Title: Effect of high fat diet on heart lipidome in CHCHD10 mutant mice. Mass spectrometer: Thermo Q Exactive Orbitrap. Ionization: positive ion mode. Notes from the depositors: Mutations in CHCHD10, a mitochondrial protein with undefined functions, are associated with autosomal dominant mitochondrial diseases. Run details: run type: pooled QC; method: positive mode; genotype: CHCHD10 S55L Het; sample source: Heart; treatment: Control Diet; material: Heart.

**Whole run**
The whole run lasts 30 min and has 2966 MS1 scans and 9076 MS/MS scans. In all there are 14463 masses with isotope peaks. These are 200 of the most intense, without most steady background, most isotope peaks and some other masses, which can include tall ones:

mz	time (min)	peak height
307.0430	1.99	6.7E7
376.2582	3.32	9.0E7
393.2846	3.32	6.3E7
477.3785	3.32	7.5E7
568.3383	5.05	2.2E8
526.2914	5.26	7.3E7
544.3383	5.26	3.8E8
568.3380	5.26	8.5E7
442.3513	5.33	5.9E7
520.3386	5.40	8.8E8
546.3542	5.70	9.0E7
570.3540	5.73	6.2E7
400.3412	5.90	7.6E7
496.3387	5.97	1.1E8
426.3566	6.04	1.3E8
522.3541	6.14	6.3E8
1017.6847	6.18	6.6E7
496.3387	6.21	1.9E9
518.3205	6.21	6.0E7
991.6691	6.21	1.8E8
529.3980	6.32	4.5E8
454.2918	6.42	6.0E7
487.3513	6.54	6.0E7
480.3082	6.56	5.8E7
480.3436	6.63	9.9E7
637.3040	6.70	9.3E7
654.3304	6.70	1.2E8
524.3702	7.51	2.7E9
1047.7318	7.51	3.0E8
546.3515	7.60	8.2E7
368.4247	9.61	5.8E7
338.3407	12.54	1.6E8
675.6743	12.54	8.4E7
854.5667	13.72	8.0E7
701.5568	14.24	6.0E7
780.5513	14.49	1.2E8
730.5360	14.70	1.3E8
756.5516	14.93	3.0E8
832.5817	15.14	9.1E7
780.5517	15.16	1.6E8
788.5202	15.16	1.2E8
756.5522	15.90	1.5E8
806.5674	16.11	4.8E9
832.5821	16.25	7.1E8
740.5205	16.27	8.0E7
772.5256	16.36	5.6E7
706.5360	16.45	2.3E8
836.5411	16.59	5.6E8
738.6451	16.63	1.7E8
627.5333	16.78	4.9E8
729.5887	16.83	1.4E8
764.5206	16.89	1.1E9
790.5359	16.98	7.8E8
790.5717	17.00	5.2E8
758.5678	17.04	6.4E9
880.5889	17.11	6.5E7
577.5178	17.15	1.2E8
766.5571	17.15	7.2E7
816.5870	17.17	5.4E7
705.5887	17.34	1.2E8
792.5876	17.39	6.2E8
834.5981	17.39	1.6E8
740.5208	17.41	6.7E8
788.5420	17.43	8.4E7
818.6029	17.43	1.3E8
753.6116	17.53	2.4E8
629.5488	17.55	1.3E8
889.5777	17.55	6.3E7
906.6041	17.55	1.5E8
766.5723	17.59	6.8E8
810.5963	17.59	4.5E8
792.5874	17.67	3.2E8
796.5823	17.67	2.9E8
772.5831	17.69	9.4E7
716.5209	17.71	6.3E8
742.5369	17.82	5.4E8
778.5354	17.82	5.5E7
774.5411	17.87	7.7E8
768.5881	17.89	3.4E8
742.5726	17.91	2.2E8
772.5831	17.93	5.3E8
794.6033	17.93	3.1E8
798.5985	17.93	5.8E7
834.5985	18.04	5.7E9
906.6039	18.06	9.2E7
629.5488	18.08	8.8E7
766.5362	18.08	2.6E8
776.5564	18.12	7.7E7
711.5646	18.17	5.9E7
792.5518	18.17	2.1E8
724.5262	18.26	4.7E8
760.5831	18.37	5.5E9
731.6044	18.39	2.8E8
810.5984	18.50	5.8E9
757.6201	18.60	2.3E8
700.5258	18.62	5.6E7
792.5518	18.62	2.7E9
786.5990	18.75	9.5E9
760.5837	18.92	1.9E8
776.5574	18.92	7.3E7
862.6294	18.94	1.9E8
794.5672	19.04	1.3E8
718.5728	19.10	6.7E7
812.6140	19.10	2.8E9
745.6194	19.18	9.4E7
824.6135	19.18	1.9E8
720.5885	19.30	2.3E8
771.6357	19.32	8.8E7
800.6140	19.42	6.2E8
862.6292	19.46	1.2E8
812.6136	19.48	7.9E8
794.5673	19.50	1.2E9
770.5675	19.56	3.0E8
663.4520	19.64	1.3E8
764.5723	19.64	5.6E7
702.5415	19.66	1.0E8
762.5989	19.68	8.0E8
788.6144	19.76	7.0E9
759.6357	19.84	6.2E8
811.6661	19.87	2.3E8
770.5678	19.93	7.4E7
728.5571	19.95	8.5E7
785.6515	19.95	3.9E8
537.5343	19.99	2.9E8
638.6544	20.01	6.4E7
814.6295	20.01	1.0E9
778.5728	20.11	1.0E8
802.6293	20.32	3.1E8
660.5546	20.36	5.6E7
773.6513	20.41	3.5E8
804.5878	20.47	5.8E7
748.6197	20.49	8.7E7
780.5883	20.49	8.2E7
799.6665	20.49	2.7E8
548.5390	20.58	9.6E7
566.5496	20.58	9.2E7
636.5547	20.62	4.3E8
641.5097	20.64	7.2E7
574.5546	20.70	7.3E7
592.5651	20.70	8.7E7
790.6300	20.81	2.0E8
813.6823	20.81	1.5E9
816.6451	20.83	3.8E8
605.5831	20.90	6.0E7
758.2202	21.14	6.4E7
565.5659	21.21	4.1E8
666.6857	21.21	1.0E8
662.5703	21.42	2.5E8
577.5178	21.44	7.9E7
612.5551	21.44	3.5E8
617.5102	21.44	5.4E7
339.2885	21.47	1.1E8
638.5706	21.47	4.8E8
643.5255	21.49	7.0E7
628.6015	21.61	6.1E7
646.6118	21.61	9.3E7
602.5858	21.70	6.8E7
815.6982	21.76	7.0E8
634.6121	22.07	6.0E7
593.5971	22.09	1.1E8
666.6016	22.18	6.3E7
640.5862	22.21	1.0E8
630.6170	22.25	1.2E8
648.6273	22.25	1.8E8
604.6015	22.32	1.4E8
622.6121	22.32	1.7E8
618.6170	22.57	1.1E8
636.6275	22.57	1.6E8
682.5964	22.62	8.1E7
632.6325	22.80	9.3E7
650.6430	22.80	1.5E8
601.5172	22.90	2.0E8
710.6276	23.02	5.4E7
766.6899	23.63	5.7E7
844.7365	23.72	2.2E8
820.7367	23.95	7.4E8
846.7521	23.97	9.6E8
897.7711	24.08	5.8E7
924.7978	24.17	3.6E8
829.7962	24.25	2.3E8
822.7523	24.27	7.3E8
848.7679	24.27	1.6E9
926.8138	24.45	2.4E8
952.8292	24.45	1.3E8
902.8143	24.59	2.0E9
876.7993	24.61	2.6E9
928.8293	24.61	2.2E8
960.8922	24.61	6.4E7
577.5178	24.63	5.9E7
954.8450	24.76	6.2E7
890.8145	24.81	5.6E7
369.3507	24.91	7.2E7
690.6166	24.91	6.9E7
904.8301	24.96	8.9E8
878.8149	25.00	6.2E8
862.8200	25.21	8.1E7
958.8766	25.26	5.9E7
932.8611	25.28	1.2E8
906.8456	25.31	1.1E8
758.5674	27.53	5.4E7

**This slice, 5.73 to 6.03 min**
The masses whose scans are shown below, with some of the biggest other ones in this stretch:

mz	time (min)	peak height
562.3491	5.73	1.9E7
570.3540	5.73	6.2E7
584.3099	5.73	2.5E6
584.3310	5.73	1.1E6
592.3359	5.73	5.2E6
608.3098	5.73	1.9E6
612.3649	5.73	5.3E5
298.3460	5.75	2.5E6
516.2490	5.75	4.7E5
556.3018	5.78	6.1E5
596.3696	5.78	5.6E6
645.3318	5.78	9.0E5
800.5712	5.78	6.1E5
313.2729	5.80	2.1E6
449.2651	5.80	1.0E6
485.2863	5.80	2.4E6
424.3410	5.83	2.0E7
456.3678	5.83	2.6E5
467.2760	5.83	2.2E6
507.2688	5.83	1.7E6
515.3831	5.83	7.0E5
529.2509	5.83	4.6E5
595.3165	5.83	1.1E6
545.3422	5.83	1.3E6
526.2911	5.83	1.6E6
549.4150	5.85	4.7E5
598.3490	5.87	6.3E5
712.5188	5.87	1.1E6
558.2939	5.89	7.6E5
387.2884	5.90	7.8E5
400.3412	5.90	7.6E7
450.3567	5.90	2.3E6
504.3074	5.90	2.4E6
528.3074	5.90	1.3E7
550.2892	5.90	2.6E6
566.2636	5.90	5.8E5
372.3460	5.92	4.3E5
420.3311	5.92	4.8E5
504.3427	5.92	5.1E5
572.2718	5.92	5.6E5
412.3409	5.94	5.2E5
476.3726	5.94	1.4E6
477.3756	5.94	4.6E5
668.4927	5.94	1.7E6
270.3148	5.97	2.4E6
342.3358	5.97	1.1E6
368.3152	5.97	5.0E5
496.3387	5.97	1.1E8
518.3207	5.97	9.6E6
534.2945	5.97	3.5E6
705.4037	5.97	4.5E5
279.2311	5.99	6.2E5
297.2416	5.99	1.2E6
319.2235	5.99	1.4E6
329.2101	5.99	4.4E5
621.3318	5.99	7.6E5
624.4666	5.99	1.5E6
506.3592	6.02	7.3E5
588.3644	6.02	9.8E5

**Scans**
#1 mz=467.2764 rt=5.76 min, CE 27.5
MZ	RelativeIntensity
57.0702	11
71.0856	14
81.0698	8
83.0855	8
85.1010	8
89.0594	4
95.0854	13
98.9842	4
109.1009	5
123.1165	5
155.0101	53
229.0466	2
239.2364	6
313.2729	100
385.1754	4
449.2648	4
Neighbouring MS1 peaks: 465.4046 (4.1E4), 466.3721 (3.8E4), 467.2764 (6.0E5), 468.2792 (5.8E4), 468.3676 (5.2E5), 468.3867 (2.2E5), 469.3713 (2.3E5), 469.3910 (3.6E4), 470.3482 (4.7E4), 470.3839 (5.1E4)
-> Ion formula probably C22H44O8P+. Confidence 0.68. Likely class: Glycerophospholipids.
Peak formulas, by exact mass: 57.0702: C4H9+; 71.0856: C5H11+; 81.0698: C6H9+; 83.0855: C6H11+; 85.1010: C6H13+; 95.0854: C7H11+; 109.1009: C8H13+; 123.1165: C9H15+; 155.0101: C3H8O5P+; 239.2364: C16H31O+; 313.2729: C19H37O3+ loss of C3H7O5P; 449.2648: C22H42O7P+ loss of H2O

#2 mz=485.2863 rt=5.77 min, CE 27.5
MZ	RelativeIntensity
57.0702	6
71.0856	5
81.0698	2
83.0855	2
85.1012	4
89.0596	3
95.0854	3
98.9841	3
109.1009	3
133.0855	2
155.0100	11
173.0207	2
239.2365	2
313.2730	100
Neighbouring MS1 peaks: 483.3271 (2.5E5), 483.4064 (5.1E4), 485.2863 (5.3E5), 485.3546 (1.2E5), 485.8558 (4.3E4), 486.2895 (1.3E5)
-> Tentative: LPG 16:0 (C22H45O9P, [M+H]+). The spectrum gives chain length, not branching or attachment site. Compound class: lysophosphatidylglycerol.
Peak formulas, by exact mass: 109.1009: C8H13+; 155.0100: C3H8O5P+; 173.0207: C3H10O6P+; 239.2365: C16H31O+; 313.2730: C19H37O3+ loss of C3H9O6P

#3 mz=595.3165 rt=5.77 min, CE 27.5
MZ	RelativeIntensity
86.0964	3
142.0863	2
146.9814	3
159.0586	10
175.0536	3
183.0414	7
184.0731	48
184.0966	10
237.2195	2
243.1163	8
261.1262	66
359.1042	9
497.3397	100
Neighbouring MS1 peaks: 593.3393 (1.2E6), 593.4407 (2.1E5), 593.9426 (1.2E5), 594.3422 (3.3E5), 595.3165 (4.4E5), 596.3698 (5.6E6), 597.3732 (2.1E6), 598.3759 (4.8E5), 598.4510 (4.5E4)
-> Likely formula C27H51N2O8PS ([M+H]+, ion C27H52N2O8PS+). Confidence 0.93. Likely class: Carboxylic acids and derivatives.
Peak formulas, by exact mass: 159.0586: C6H11N2OS+; 183.0414: C5H12O5P+; 184.0966: C9H14NO3+; 359.1042: C11H24N2O7PS+; 497.3397: C27H49N2O4S+ loss of H3PO4
Candidates for C27H51N2O8PS [M+H]+, with the chance of each: CCCCCCC=CCCCCCCCC(=O)SCCNC(=O)CCNC(=O)C(O)C(C)(C)COP(=O)(O)O (0.33); other (0.67)

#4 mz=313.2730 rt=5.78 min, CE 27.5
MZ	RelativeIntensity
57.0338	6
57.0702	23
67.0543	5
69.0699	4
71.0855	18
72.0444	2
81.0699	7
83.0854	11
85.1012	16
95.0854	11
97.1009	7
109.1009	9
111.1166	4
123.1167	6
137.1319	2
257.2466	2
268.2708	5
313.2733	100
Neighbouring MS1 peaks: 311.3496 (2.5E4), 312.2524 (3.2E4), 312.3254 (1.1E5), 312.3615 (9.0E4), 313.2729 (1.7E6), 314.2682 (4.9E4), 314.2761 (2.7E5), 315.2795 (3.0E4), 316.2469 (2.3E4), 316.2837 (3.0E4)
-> Composition C19H37O3+; not identified further. Confidence 1.00. Likely class: Glycerolipids. May be an in-source fragment.
Peak formulas, by exact mass: 57.0338: C3H5O+; 57.0702: C4H9+; 67.0543: C5H7+; 69.0699: C5H9+; 71.0855: C5H11+; 81.0699: C6H9+; 83.0854: C6H11+; 85.1012: C6H13+; 95.0854: C7H11+; 97.1009: C7H13+; 109.1009: C8H13+; 111.1166: C8H15+; 123.1167: C9H15+ loss of C10H22O3; 137.1319: C10H17+ loss of C9H20O3; 257.2466: C16H33O2+ loss of C3H4O; 313.2733: C19H37O3+ precursor

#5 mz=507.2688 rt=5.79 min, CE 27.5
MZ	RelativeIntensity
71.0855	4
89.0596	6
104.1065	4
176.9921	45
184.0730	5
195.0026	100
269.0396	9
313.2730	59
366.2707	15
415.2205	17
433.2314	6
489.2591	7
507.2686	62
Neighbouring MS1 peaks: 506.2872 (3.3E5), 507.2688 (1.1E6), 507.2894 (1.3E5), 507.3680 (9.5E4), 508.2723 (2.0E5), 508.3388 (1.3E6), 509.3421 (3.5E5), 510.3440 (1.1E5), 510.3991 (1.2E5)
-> Elutes with scan 2, and the two masses fit one molecule, C22H45O9P, as [M+H]+ there and [M+Na]+ here. [M+Na]+ of LPG 16:0, C22H45O9P. Confidence 0.92.
Peak formulas, by exact mass: 71.0855: C5H11+; 89.0596: C4H9O2+; 176.9921: C3H7NaO5P+; 195.0026: C3H9NaO6P+; 269.0396: C6H15NaO8P+; 313.2730: C19H37O3+ loss of C3H8NaO6P; 415.2205: C19H37NaO6P+ loss of C3H8O3; 433.2314: C19H39NaO7P+ loss of C3H6O2; 489.2591: C22H43NaO8P+ loss of H2O; 507.2686: C22H45NaO9P+ precursor

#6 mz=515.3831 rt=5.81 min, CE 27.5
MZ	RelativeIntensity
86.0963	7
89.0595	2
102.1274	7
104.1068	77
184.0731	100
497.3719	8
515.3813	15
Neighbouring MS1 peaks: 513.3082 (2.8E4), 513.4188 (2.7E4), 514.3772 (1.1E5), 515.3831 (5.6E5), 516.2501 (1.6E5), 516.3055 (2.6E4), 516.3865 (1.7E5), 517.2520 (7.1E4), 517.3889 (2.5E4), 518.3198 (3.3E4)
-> Formula C31H50N2O4 ([M+H]+), rings plus double bonds: 8. No structure assigned.
Peak formulas, by exact mass: 86.0963: C5H12N+; 102.1274: C6H16N+; 104.1068: C5H14NO+; 497.3719: C31H49N2O3+ loss of H2O; 515.3813: C31H51N2O4+ precursor

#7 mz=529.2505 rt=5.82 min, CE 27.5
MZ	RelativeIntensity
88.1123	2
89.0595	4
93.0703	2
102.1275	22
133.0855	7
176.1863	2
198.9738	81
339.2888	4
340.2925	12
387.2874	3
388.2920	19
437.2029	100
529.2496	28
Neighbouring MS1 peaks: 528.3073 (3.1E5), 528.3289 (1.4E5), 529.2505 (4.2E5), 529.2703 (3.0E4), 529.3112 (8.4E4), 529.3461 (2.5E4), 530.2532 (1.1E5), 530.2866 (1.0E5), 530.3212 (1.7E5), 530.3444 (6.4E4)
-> Elutes with scan 5, and the two masses fit one molecule, C22H45O9P, as [M+Na]+ there and [M+2Na-H]+ here. Without that clue: By mass alone: 133.0855 C6H13O3+, 102.1275 C6H16N+. No formula scored well. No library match.

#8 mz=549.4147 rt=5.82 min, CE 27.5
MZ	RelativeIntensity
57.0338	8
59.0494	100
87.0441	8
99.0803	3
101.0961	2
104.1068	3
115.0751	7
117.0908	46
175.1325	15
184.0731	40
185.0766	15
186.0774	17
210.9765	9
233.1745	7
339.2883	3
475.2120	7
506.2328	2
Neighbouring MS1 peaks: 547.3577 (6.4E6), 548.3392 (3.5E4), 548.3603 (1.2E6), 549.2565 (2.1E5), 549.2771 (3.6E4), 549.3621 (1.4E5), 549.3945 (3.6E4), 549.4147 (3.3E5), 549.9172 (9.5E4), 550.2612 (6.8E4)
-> By mass alone: 117.0908 C6H13O2+, 115.0751 C6H11O2+, 87.0441 C4H7O2+, 59.0494 C3H7O+, 57.0338 C3H5O+. No formula scored well. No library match. The spectrum may be mixed.

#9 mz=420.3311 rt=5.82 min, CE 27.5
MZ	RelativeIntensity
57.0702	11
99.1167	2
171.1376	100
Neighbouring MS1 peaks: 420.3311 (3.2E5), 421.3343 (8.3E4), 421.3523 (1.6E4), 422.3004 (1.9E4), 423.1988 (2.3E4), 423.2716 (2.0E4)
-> Likely formula C22H42O6 ([M+NH4]+, ion C22H46NO6+). Confidence 0.85.
Peak formulas, by exact mass: 57.0702: C4H9+; 171.1376: C10H19O2+

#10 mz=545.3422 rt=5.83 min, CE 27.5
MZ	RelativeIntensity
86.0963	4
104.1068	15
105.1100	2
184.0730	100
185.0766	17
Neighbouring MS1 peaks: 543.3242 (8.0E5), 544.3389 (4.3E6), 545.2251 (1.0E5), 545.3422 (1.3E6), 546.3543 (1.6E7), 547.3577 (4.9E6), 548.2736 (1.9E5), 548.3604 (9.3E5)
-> Likely the lipid LPC 20:4 (C28H50NO7P, [M+H]+). The selected precursor is its M+1 isotope peak. Confidence 0.74.

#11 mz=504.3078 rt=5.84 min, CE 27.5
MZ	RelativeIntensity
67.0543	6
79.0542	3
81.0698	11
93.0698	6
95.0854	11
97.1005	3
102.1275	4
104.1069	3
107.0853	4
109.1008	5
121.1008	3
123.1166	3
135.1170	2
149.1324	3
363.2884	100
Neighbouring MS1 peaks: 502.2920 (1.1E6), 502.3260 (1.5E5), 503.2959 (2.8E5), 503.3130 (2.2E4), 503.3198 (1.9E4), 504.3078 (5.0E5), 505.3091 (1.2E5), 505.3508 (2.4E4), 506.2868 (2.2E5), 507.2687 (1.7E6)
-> Lipid: LPE 20:3 (C25H46NO7P, [M+H]+). Double-bond position and branching are not determined.
Peak formulas, by exact mass: 67.0543: C5H7+; 81.0698: C6H9+; 93.0698: C7H9+; 95.0854: C7H11+; 109.1008: C8H13+; 363.2884: C23H39O3+ loss of C2H8NO4P

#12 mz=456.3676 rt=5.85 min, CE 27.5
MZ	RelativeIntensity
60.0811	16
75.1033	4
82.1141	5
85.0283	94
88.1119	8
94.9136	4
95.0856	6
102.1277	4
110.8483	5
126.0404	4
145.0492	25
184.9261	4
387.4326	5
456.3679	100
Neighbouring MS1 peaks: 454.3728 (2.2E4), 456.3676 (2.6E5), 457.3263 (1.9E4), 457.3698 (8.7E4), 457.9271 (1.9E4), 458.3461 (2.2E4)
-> CAR 19:1;O, C26H49NO5, [M+H]+; acylcarnitine by its class-specific fragments.
Peak formulas, by exact mass: 60.0811: C3H10N+; 85.0283: C4H5O2+; 88.1119: C5H14N+; 95.0856: C7H11+; 102.1277: C6H16N+; 126.0404: C2H8NO5+; 145.0492: C6H9O4+; 456.3679: C26H50NO5+ precursor

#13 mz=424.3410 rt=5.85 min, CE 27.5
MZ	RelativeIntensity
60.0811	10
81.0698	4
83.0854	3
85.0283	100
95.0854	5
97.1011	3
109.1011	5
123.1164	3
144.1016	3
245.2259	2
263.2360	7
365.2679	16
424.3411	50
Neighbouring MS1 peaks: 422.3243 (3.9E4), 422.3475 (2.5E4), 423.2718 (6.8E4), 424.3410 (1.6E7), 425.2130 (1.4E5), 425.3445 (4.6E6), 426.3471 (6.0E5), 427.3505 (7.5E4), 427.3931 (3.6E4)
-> Composition C25H46NO4+; not identified further. Confidence 1.00. Likely class: Fatty Acyls.
Peak formulas, by exact mass: 60.0811: C3H10N+; 81.0698: C6H9+; 85.0283: C4H5O2+; 95.0854: C7H11+; 109.1011: C8H13+; 263.2360: C18H31O+ loss of C7H15NO3; 365.2679: C22H37O4+ loss of C3H9N; 424.3411: C25H46NO4+ precursor

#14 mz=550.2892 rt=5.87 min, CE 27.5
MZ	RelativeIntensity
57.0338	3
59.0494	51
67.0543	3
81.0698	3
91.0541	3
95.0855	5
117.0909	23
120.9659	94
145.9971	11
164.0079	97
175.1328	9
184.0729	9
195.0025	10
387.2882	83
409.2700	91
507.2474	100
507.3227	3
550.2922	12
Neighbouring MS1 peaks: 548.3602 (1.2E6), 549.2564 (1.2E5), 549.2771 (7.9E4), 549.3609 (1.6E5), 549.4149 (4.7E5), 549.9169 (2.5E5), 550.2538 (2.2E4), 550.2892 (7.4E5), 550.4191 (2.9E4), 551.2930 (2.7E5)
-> Composition C27H46NNaO7P+; not identified further. Confidence 0.96.
Peak formulas, by exact mass: 59.0494: C3H7O+; 95.0855: C7H11+; 117.0909: C6H13O2+; 145.9971: C2H6NNaO3P+; 164.0079: C2H8NNaO4P+; 175.1328: C9H19O3+; 195.0025: C3H9NaO6P+; 387.2882: C25H39O3+ loss of C2H7NNaO4P; 409.2700: C25H38NaO3+ loss of C2H8NO4P; 507.2474: C25H41NaO7P+ loss of C2H5N; 550.2922: C27H46NNaO7P+ precursor

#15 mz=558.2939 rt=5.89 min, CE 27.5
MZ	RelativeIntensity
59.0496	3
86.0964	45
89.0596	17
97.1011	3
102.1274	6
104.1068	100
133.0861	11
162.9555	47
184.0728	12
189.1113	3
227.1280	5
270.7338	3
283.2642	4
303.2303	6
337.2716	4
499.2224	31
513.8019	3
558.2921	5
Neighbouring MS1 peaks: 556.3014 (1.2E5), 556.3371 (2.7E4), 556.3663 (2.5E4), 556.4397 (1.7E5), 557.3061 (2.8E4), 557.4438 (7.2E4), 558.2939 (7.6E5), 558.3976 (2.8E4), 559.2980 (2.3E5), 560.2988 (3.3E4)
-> Likely the lipid LPC 18:2 (C26H50NO7P, [M+K]+). Confidence 0.77.
Peak formulas, by exact mass: 86.0964: C5H12N+; 102.1274: C6H16N+; 104.1068: C5H14NO+; 162.9555: C2H5KO4P+; 227.1280: C12H19O4+; 303.2303: C20H31O2+; 499.2224: C23H41KO7P+ loss of C3H9N; 558.2921: C26H50KNO7P+ precursor

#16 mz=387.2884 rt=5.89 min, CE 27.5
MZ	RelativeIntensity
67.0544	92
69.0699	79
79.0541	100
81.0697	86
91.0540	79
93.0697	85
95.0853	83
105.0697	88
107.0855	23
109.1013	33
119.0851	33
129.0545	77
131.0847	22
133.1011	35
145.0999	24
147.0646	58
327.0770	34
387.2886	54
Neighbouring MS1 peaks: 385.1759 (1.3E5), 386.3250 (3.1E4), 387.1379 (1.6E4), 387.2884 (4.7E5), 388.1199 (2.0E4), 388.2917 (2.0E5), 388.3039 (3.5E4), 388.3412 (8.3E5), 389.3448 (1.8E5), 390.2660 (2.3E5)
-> Composition C25H39O3+; not identified further. May be an in-source fragment. Confidence 1.00.
Peak formulas, by exact mass: 67.0544: C5H7+; 69.0699: C5H9+; 79.0541: C6H7+; 81.0697: C6H9+; 91.0540: C7H7+; 93.0697: C7H9+; 95.0853: C7H11+; 105.0697: C8H9+; 107.0855: C8H11+; 109.1013: C8H13+; 119.0851: C9H11+; 129.0545: C6H9O3+; 131.0847: C10H11+; 133.1011: C10H13+; 387.2886: C25H39O3+ precursor

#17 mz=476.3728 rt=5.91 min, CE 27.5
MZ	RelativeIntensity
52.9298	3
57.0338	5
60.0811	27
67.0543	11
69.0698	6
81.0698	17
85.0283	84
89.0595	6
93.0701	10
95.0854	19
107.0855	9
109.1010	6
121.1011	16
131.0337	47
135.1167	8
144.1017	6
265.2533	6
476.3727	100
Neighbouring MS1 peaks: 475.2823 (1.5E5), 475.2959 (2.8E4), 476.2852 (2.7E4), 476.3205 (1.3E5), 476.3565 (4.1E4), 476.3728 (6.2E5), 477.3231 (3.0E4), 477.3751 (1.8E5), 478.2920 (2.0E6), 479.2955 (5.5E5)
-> Composition C29H50NO4+; not identified further. Confidence 1.00. Likely class: Fatty Acyls.
Peak formulas, by exact mass: 57.0338: C3H5O+; 60.0811: C3H10N+; 67.0543: C5H7+; 69.0698: C5H9+; 81.0698: C6H9+; 85.0283: C4H5O2+; 93.0701: C7H9+; 95.0854: C7H11+; 107.0855: C8H11+; 109.1010: C8H13+; 121.1011: C9H13+; 131.0337: C5H7O4+; 135.1167: C10H15+; 144.1017: C7H14NO2+; 476.3727: C29H50NO4+ precursor

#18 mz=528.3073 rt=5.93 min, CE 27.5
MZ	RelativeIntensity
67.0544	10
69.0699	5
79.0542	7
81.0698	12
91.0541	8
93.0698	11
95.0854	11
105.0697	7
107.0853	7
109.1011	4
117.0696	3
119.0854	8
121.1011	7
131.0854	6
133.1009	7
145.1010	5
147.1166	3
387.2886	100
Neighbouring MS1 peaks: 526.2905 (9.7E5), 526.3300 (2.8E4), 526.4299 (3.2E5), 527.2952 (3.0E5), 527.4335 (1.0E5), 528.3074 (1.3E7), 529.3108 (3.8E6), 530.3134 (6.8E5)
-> Comes out with scan 14, and together they fit one molecule, C27H46NO7P, as [M+Na]+ there and [M+H]+ here. Level 3: LPE 22:5 | C27H46NO7P | [M+H]+.
Peak formulas, by exact mass: 67.0544: C5H7+; 69.0699: C5H9+; 79.0542: C6H7+; 81.0698: C6H9+; 91.0541: C7H7+; 93.0698: C7H9+; 95.0854: C7H11+; 105.0697: C8H9+; 107.0853: C8H11+; 119.0854: C9H11+; 121.1011: C9H13+; 131.0854: C10H11+; 133.1009: C10H13+; 145.1010: C11H13+; 387.2886: C25H39O3+ loss of C2H8NO4P

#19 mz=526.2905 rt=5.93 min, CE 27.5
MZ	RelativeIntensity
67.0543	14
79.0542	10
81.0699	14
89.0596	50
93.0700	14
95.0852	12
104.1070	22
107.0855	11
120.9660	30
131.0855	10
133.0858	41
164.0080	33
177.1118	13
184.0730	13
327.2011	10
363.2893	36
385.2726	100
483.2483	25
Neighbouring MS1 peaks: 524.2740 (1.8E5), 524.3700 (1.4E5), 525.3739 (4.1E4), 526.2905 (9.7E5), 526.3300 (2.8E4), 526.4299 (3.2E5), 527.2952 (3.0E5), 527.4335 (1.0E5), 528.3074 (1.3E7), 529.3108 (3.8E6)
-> Ion formula probably C27H45NO7P+. Confidence 0.64. Likely class: Glycerophospholipids.
Peak formulas, by exact mass: 67.0543: C5H7+; 79.0542: C6H7+; 81.0699: C6H9+; 93.0700: C7H9+; 95.0852: C7H11+; 104.1070: C5H14NO+; 107.0855: C8H11+; 131.0855: C10H11+; 363.2893: C23H39O3+ loss of C4H6NO4P; 385.2726: C25H37O3+ loss of C2H8NO4P; 483.2483: C25H40O7P+ loss of C2H5N

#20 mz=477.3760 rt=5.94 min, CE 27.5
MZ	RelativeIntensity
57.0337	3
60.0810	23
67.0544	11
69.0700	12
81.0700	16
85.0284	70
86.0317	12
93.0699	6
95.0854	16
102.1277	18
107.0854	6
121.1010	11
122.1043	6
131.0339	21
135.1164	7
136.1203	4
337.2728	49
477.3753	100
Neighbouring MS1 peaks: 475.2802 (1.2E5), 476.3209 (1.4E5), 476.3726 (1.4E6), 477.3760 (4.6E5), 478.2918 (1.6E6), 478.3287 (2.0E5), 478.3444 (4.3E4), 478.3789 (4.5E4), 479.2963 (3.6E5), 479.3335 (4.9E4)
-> Composition C29H50NO4+; not identified further. The selected precursor is its M+1 isotope peak. Confidence 0.97.

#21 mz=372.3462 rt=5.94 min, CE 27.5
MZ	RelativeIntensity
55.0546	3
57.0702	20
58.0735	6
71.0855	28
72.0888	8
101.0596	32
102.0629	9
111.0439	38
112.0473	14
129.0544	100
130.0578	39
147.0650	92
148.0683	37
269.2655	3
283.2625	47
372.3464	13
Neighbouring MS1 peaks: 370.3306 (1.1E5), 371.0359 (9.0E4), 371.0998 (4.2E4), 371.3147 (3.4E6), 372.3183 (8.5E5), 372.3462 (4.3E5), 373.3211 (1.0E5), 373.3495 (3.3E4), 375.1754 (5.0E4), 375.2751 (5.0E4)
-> Ion formula probably C22H46NO3+. This spectrum alone may not be enough to confirm it. Confidence 0.65. The spectrum may be mixed.
Peak formulas, by exact mass: 57.0702: C4H9+; 71.0855: C5H11+; 101.0596: C5H9O2+; 111.0439: C6H7O2+; 129.0544: C6H9O3+; 283.2625: C18H35O2+ loss of C4H11NO; 372.3464: C22H46NO3+ precursor

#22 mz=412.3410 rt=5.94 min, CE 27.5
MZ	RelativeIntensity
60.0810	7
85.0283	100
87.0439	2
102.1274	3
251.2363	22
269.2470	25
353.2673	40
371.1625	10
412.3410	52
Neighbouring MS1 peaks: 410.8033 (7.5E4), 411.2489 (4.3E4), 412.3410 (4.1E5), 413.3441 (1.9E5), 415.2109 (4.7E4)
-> CAR 17:1, C24H45NO4, [M+H]+; acylcarnitine by its class-specific fragments. Double-bond position and branching are not determined.
Peak formulas, by exact mass: 60.0810: C3H10N+; 85.0283: C4H5O2+; 251.2363: C17H31O+ loss of C7H15NO3; 269.2470: C17H33O2+ loss of C7H13NO2; 353.2673: C21H37O4+ loss of C3H9N; 412.3410: C24H46NO4+ precursor

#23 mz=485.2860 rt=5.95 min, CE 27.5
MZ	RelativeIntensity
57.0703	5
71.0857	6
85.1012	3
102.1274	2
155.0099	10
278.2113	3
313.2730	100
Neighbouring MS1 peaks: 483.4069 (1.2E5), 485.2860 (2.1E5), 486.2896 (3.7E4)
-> Comes out with scan 5, and together they fit one molecule, C22H45O9P, as [M+Na]+ there and [M+H]+ here. Tentatively the lipid LPG 16:0 (C22H45O9P, [M+H]+). Confidence 0.69.
Peak formulas, by exact mass: 57.0703: C4H9+; 71.0857: C5H11+; 155.0099: C3H8O5P+; 313.2730: C19H37O3+ loss of C3H9O6P

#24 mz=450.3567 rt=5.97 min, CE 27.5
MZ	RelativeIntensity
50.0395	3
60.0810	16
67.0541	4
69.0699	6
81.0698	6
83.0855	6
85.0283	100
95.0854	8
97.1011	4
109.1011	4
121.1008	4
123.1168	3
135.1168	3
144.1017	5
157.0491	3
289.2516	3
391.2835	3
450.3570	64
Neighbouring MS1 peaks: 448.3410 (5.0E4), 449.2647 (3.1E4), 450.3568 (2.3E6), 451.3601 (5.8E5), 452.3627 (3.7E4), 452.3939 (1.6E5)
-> Level 3: CAR 20:3 | C27H47NO4 | [M+H]+.
Peak formulas, by exact mass: 60.0810: C3H10N+; 69.0699: C5H9+; 81.0698: C6H9+; 83.0855: C6H11+; 85.0283: C4H5O2+; 95.0854: C7H11+; 97.1011: C7H13+; 109.1011: C8H13+; 121.1008: C9H13+; 144.1017: C7H14NO2+; 450.3570: C27H48NO4+ precursor

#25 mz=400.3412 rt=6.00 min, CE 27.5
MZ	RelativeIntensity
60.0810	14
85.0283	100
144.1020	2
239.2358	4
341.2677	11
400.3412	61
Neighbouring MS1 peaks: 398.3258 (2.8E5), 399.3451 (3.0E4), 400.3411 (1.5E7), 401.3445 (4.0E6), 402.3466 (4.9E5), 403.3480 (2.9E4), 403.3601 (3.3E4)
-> Composition C23H46NO4+; not identified further. Confidence 1.00. Likely class: Fatty Acyls.
Peak formulas, by exact mass: 60.0810: C3H10N+; 85.0283: C4H5O2+; 239.2358: C16H31O+ loss of C7H15NO3; 341.2677: C20H37O4+ loss of C3H9N; 400.3412: C23H46NO4+ precursor

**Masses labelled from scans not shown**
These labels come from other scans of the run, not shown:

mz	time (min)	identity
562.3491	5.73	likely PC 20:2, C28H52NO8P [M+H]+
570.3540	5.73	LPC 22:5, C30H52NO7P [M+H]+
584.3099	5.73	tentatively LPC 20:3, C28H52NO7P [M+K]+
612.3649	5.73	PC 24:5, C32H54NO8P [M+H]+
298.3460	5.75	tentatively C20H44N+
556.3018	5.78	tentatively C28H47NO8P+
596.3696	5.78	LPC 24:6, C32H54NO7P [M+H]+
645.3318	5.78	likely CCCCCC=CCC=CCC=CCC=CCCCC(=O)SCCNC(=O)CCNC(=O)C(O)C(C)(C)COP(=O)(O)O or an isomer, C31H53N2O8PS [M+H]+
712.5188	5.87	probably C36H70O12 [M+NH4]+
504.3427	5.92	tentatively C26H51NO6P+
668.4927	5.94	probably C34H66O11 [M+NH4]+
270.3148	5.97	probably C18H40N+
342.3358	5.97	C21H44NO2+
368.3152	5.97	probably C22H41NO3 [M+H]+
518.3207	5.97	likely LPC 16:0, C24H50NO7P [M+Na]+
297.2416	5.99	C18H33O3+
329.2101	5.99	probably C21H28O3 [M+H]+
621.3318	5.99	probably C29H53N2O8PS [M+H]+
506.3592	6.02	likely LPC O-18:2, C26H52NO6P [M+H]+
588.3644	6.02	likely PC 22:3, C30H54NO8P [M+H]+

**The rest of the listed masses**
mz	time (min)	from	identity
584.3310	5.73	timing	probably [M+Na]+ of the molecule that gives 562.3491 (likely PC 20:2)
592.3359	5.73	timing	probably [M+Na]+ of the molecule that gives 570.3540 (LPC 22:5)
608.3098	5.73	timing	probably [M+K]+ of the molecule that gives 570.3540 (LPC 22:5)
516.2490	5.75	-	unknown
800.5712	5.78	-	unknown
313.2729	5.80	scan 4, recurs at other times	C19H37O3+ (perhaps background, or a peak's tail)
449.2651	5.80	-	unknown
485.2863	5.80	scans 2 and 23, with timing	probably [M+H]+ of the molecule that gives 507.2688 (LPG 16:0)
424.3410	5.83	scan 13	C25H46NO4+
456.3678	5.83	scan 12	CAR 19:1;O, C26H49NO5 [M+H]+
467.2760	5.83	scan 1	tentatively C22H44O8P+
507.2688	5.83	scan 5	LPG 16:0, C22H45O9P [M+Na]+
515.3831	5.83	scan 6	probably C31H50N2O4 [M+H]+
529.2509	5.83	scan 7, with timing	probably [M+2Na-H]+ of the molecule that gives 507.2688 (LPG 16:0)
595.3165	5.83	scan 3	probably C27H51N2O8PS [M+H]+
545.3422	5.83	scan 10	perhaps an isotope peak of C28H51NO7P+
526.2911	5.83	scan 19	tentatively C27H45NO7P+
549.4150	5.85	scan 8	unknown
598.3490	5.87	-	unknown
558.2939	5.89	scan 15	likely LPC 18:2, C26H50NO7P [M+K]+
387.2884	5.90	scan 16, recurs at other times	C25H39O3+ (perhaps background, or a peak's tail)
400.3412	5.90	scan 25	C23H46NO4+
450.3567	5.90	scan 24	CAR 20:3, C27H47NO4 [M+H]+
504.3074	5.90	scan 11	LPE 20:3, C25H46NO7P [M+H]+
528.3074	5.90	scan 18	LPE 22:5, C27H46NO7P [M+H]+
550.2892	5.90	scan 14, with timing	probably [M+Na]+ of the molecule that gives 528.3074 (LPE 22:5)
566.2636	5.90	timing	probably [M+K]+ of the molecule that gives 528.3074 (LPE 22:5)
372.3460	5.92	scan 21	tentatively C22H46NO3+ (the spectrum may be mixed)
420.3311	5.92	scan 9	probably C22H42O6 [M+NH4]+
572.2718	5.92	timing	probably [M+2Na-H]+ of the molecule that gives 528.3074 (LPE 22:5)
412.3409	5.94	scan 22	CAR 17:1, C24H45NO4 [M+H]+
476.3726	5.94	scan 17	C29H50NO4+
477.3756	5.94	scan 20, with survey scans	probably an isotope peak of 476.3726
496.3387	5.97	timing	probably [M+H]+ of the molecule that gives 518.3207 (likely LPC 16:0)
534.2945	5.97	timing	probably [M+K]+ of the molecule that gives 518.3207 (likely LPC 16:0)
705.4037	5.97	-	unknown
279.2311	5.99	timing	probably [M+H-H2O]+ of the molecule that gives 297.2416 (C18H32O3)
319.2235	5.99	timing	probably [M+Na]+ of the molecule that gives 297.2416 (C18H32O3)
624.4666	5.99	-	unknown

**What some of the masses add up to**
- At 5.73 min, 3 masses probably come from one molecule, LPC 22:5 (C30H52NO7P): 570.3540 [M+H]+, 592.3359 [M+Na]+ and 608.3098 [M+K]+.
- At 5.73 min, 2 masses probably come from one molecule, likely PC 20:2 (C28H52NO8P): 562.3491 [M+H]+ and 584.3310 [M+Na]+.
- At 5.83 min, 3 masses probably come from one molecule, LPG 16:0 (C22H45O9P): 507.2688 [M+Na]+, 485.2863 [M+H]+ and 529.2509 [M+2Na-H]+.
- At 5.90 min, 4 masses probably come from one molecule, LPE 22:5 (C27H46NO7P): 528.3074 [M+H]+, 550.2892 [M+Na]+, 566.2636 [M+K]+ and 572.2718 [M+2Na-H]+.
- At 5.97 min, 3 masses probably come from one molecule, likely LPC 16:0 (C24H50NO7P): 518.3207 [M+Na]+, 496.3387 [M+H]+ and 534.2945 [M+K]+.
- At 5.99 min, 3 masses probably come from one molecule, C18H32O3: 297.2416 [M+H]+, 319.2235 [M+Na]+ and 279.2311 [M+H-H2O]+.